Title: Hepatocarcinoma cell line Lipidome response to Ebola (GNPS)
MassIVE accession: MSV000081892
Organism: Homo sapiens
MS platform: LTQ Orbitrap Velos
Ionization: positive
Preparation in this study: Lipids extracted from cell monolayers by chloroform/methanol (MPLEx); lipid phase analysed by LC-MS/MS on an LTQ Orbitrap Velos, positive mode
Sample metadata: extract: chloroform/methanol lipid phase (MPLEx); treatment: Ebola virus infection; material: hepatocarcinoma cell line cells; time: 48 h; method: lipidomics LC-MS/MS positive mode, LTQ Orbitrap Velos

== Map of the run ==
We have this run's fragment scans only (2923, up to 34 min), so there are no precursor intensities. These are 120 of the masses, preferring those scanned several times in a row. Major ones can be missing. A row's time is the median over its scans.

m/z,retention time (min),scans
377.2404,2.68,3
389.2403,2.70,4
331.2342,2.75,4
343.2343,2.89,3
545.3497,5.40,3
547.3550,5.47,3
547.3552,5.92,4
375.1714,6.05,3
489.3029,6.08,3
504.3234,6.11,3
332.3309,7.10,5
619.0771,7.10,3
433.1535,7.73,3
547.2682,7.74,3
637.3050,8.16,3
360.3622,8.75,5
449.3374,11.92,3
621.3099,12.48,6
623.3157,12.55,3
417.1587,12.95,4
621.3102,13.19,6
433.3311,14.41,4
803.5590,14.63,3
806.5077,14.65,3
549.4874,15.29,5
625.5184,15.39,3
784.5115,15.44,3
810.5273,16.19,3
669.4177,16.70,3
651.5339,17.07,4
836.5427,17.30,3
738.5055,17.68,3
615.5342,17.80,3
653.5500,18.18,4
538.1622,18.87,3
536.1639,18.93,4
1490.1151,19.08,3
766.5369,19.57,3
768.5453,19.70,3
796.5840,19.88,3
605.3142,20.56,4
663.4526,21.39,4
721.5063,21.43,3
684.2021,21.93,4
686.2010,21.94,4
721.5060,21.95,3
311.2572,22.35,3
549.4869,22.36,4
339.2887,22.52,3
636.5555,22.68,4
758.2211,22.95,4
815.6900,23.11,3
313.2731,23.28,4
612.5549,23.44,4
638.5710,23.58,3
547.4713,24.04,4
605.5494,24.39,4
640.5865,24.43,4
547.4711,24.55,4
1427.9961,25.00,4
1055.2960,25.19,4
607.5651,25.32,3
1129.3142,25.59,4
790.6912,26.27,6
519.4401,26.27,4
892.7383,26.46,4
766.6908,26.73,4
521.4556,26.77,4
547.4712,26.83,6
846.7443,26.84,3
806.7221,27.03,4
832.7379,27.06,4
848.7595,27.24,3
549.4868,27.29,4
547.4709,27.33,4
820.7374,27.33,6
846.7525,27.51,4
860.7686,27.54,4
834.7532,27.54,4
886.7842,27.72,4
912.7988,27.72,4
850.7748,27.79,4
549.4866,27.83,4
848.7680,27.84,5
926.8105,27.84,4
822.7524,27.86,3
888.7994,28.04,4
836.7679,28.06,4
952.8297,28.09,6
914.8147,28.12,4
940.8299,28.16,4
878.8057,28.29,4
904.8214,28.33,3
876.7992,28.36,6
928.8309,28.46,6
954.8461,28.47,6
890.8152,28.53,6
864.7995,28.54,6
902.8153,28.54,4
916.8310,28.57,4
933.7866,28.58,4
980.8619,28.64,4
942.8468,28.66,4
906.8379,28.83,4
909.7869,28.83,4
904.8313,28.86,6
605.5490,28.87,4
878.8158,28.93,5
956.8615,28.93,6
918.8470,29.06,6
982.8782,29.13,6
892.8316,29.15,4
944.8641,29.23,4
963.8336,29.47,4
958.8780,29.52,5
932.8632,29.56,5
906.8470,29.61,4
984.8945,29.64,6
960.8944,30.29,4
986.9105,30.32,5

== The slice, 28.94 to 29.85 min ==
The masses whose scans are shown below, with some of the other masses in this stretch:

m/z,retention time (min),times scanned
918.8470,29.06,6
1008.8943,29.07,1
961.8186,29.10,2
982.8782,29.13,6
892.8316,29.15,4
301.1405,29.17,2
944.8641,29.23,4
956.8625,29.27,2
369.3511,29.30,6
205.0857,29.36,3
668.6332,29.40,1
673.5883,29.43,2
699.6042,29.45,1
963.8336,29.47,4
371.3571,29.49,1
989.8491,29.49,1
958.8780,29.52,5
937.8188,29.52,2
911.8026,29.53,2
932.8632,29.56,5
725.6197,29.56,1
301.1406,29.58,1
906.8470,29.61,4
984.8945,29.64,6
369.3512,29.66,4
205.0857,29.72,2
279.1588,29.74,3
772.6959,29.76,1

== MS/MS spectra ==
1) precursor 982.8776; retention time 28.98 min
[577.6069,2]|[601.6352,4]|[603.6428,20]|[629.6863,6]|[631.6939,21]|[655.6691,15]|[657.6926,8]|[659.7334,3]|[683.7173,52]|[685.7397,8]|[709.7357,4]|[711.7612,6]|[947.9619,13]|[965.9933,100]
Ion formula probably C63H116NO6+. Some main peaks are unassigned, so the spectrum may be mixed.

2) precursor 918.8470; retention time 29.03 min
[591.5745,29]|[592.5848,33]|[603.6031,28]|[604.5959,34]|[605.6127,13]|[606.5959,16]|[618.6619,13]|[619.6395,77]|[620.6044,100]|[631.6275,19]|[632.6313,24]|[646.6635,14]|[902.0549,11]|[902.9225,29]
Ion formula probably C58H112NO6+.

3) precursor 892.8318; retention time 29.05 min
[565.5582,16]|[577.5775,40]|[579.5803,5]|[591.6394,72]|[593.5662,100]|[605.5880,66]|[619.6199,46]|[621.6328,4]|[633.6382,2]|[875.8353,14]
Ion formula probably C56H110NO6+. This scan alone may not settle the call.

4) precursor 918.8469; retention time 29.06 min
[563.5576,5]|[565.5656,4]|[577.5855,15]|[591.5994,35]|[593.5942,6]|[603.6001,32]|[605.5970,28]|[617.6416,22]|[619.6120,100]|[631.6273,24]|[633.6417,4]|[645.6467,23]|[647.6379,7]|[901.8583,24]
Ion formula probably C58H112NO6+.

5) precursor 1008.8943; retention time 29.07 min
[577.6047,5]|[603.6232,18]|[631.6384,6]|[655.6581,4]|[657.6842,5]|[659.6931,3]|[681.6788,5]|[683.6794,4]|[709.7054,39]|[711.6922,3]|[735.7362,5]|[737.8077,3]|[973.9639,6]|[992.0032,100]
Ion formula probably C65H118NO6+. Some main peaks are unassigned, so the spectrum may be mixed.

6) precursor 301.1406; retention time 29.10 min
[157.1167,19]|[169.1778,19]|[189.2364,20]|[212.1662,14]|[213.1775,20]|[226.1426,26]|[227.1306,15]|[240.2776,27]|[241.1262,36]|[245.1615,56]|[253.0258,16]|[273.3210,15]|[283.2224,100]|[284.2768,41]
The ion is C16H22NaO4+. Another ion of the same compound would help confirm this.

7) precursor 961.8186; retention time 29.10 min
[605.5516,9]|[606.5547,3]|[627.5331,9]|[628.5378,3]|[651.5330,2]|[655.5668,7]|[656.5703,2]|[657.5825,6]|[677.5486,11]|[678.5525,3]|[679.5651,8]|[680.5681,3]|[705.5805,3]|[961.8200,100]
Ion formula probably C61H110NaO6+.
Peak formulas, by exact mass: 961.8200 = C61H110NaO6+ (precursor); 705.5805 = C45H78NaO4+; 677.5486 = C43H74NaO4+; 605.5516 = C39H73O4+

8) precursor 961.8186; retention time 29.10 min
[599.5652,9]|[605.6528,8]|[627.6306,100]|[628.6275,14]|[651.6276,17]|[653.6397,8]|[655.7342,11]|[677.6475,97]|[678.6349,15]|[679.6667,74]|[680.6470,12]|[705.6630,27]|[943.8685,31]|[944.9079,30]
C61H110NaO6+; most likely C61H110O6 as [M+Na]+. No structure assigned. This scan alone may not settle the call.
Peak formulas, by exact mass: 677.6475 = C44H85O4+; 651.6276 = C42H83O4+; 627.6306 = C40H83O4+

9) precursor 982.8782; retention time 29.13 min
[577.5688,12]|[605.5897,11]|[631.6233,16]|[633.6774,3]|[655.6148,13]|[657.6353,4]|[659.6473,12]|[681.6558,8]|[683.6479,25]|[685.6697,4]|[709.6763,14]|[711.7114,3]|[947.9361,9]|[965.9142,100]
Ion formula probably C63H116NO6+.

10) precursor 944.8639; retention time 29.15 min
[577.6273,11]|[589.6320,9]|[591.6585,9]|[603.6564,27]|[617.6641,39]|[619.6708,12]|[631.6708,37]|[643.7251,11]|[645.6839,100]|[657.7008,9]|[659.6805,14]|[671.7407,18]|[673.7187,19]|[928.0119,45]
Ion formula probably C60H114NO6+.

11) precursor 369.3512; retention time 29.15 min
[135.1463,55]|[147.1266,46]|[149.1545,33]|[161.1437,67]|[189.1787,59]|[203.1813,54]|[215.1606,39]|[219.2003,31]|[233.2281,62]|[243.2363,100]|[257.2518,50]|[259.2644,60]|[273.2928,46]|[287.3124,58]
The ion is C27H45+. This scan alone may not settle the call. Some main peaks are unassigned, so the spectrum may be mixed.

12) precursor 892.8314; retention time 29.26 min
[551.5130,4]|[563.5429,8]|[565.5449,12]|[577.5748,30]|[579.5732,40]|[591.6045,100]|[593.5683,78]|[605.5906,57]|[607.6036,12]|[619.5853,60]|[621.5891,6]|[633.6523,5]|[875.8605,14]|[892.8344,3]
Ion formula probably C56H110NO6+.

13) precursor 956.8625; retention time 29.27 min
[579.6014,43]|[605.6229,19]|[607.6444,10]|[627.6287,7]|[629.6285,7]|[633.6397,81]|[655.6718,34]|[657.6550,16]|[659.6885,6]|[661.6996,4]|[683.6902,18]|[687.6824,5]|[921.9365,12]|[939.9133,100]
Ion formula probably C61H114NO6+.

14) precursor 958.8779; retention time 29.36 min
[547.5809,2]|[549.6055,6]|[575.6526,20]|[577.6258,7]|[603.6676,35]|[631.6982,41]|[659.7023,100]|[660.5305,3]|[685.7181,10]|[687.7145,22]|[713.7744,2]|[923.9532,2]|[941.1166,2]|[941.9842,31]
The ion is C61H116NO6+. This scan alone may not settle the call.

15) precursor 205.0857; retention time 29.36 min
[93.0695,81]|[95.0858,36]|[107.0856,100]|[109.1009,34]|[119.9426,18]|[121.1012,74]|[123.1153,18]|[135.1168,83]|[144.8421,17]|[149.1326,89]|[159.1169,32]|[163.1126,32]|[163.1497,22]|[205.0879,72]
The ion is C12H13O3+.

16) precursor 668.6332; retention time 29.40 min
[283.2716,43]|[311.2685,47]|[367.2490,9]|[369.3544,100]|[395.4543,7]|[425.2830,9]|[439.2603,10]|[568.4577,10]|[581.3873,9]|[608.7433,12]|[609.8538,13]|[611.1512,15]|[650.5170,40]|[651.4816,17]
Level 3: CE 18:1 | C45H78O2 | [M+NH4]+. Double-bond position and branching are not determined.

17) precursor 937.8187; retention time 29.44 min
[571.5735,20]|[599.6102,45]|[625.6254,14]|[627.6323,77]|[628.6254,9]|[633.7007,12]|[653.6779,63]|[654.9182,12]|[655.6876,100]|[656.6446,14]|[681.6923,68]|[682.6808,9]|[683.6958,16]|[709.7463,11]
The ion is C59H110NaO6+. This scan alone may not settle the call.

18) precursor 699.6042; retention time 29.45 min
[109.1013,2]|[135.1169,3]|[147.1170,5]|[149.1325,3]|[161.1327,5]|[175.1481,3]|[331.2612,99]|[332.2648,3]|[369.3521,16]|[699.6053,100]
Probably CE 20:2, C47H80O2, as [M+Na]+.
Peak formulas, by exact mass: 699.6053 = C47H80NaO2+ (precursor); 369.3521 = C27H45+; 331.2612 = C20H36NaO2+; 161.1327 = C12H17+; 147.1170 = C11H15+

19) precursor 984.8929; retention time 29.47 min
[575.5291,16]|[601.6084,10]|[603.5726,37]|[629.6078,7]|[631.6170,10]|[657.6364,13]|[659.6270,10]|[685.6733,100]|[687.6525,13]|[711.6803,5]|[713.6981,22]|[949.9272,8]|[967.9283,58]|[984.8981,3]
Ion formula probably C63H118NO6+.
Peak formulas, by exact mass: 984.8981 = C63H118NO6+ (precursor); 629.6078 = C39H81O5+; 603.5726 = C40H75O3+; 575.5291 = C37H69NO3+•

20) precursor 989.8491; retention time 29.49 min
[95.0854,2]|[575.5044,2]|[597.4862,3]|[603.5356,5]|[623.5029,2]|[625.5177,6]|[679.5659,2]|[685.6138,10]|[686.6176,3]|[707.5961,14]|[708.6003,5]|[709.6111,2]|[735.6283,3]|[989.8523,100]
C63H114NaO6+; most likely C63H114O6 as [M+Na]+. No structure assigned.
Peak formulas, by exact mass: 989.8523 = C63H114NaO6+ (precursor); 603.5356 = C39H71O4+; 575.5044 = C37H67O4+; 95.0854 = C7H11+

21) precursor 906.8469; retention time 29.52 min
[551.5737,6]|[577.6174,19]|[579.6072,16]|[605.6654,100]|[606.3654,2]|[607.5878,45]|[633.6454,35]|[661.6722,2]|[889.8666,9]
Ion formula probably C57H112NO6+. This scan alone may not settle the call.

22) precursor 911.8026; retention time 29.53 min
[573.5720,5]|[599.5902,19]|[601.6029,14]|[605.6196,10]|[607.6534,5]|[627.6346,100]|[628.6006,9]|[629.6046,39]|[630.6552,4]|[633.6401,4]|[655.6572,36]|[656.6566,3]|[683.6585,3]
The ion is C57H108NaO6+. This scan alone may not settle the call.

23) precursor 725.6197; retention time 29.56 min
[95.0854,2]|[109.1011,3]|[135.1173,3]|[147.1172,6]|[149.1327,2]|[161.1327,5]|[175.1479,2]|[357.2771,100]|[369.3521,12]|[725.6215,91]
A weak lead: CE 22:3, C49H82O2, [M+Na]+.
Peak formulas, by exact mass: 725.6215 = C49H82NaO2+ (precursor); 369.3521 = C27H45+; 357.2771 = C22H38NaO2+; 161.1327 = C12H17+; 147.1172 = C11H15+

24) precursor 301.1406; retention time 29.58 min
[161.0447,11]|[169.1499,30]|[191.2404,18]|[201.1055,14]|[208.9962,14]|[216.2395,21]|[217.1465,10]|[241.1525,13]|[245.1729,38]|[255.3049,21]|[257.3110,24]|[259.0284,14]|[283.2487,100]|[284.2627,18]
Ion formula probably C16H22NaO4+. This scan alone may not settle the call.

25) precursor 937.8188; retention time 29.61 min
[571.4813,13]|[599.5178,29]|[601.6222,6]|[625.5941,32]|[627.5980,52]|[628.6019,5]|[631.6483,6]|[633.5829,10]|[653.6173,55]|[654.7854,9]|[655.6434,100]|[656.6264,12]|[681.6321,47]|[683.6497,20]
Ion formula probably C59H110NaO6+. This scan alone may not settle the call.

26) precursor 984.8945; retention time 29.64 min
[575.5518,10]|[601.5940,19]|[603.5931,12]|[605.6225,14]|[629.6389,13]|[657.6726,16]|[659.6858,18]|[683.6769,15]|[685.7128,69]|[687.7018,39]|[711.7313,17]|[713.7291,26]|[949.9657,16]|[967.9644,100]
Ion formula probably C63H118NO6+.

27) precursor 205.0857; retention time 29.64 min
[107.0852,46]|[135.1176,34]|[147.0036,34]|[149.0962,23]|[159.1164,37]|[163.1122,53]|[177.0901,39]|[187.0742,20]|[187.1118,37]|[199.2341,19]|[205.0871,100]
Ion formula probably C12H13O3+.

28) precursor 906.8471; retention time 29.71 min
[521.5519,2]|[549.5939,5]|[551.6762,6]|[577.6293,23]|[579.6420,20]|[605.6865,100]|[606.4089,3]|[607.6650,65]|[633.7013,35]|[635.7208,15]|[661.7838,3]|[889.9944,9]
Ion formula probably C57H112NO6+.

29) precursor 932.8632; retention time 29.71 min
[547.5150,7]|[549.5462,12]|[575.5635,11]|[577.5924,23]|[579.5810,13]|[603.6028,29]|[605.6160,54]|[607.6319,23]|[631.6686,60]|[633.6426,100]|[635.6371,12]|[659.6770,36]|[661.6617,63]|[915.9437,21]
Ion formula probably C59H114NO6+.

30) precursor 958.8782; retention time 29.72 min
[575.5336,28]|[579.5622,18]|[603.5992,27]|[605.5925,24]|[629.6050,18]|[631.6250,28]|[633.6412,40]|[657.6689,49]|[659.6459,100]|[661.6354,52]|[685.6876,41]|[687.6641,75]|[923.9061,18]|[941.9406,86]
Ion formula probably C61H116NO6+.

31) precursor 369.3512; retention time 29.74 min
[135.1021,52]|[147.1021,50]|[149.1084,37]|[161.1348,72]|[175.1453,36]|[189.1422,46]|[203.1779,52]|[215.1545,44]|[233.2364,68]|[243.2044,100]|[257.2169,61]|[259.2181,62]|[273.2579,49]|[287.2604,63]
Ion formula probably C27H45+. This scan alone may not settle the call. Some main peaks are unassigned, so the spectrum may be mixed.

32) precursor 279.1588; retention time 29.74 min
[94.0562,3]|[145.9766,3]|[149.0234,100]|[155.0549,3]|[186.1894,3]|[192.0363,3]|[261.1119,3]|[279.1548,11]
C16H23O4+; most likely C16H22O4 as [M+H]+. No structure assigned.
Structure candidates for C16H22O4 [M+H]+, most likely first: Dibutyl phthalate, CCCCOC(=O)c1ccccc1C(=O)OCCCC: 0.29; Diisobutyl phthalate, CC(C)COC(=O)c1ccccc1C(=O)OCC(C)C: 0.08; Octyl hydrogen phthalate, CCCCCCCCOC(=O)c1ccccc1C(=O)O: 0.07; not listed: 0.56
Peak formulas, by exact mass: 149.0234 = C8H5O3+

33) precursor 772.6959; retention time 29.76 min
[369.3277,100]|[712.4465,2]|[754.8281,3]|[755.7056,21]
Ion formula probably C53H90NO2+. This scan alone may not settle the call. Some main peaks are unassigned, so the spectrum may be mixed.

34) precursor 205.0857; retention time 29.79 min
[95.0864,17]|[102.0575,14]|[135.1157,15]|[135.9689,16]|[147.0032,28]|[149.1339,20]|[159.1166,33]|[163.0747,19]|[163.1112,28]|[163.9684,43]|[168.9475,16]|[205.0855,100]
Ion formula probably C12H13O3+. This scan alone may not settle the call.

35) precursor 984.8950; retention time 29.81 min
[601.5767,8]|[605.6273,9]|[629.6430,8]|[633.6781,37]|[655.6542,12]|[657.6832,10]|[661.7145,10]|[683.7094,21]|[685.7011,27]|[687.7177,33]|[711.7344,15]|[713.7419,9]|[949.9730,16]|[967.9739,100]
Ion formula probably C63H118NO6+. This scan alone may not settle the call.

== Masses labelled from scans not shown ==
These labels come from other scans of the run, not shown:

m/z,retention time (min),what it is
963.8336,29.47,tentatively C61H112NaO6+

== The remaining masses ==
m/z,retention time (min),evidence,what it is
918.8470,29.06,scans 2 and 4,tentatively C58H112NO6+
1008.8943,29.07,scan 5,tentatively C65H118NO6+ (the spectrum may be mixed)
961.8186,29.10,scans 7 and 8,probably C61H110O6 [M+Na]+
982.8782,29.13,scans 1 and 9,tentatively C63H116NO6+ (the spectrum may be mixed)
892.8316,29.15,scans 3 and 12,tentatively C56H110NO6+
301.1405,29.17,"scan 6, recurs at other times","probably C16H22NaO4+ (perhaps background, or a peak's tail)"
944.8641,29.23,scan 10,tentatively C60H114NO6+
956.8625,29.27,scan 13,tentatively C61H114NO6+
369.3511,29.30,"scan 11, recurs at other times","probably C27H45+ (the spectrum may be mixed) (perhaps background, or a peak's tail)"
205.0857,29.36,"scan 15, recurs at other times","probably C12H13O3+ (perhaps background, or a peak's tail)"
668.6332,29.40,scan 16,"CE 18:1, C45H78O2 [M+NH4]+"
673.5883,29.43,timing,probably [M+Na]+ of the molecule that gives 668.6332 (CE 18:1)
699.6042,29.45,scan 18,"likely CE 20:2, C47H80O2 [M+Na]+"
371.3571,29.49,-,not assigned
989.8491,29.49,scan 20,probably C63H114O6 [M+Na]+
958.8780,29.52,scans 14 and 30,probably C61H116NO6+
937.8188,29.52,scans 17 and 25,probably C59H110NaO6+
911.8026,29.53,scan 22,probably C57H108NaO6+
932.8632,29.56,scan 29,tentatively C59H114NO6+
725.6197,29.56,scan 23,"tentatively CE 22:3, C49H82O2 [M+Na]+"
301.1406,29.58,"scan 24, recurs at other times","tentatively C16H22NaO4+ (perhaps background, or a peak's tail)"
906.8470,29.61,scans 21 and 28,tentatively C57H112NO6+
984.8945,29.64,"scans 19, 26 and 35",tentatively C63H118NO6+
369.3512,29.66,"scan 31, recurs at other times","tentatively C27H45+ (the spectrum may be mixed) (perhaps background, or a peak's tail)"
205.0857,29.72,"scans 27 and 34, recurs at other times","tentatively C12H13O3+ (perhaps background, or a peak's tail)"
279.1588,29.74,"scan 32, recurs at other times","probably C16H22O4 [M+H]+ (perhaps background, or a peak's tail)"
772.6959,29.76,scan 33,tentatively C53H90NO2+ (the spectrum may be mixed)

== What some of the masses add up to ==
- At 29.40 min, 2 masses probably come from one molecule, CE 18:1 (C45H78O2): 668.6332 [M+NH4]+ and 673.5883 [M+Na]+.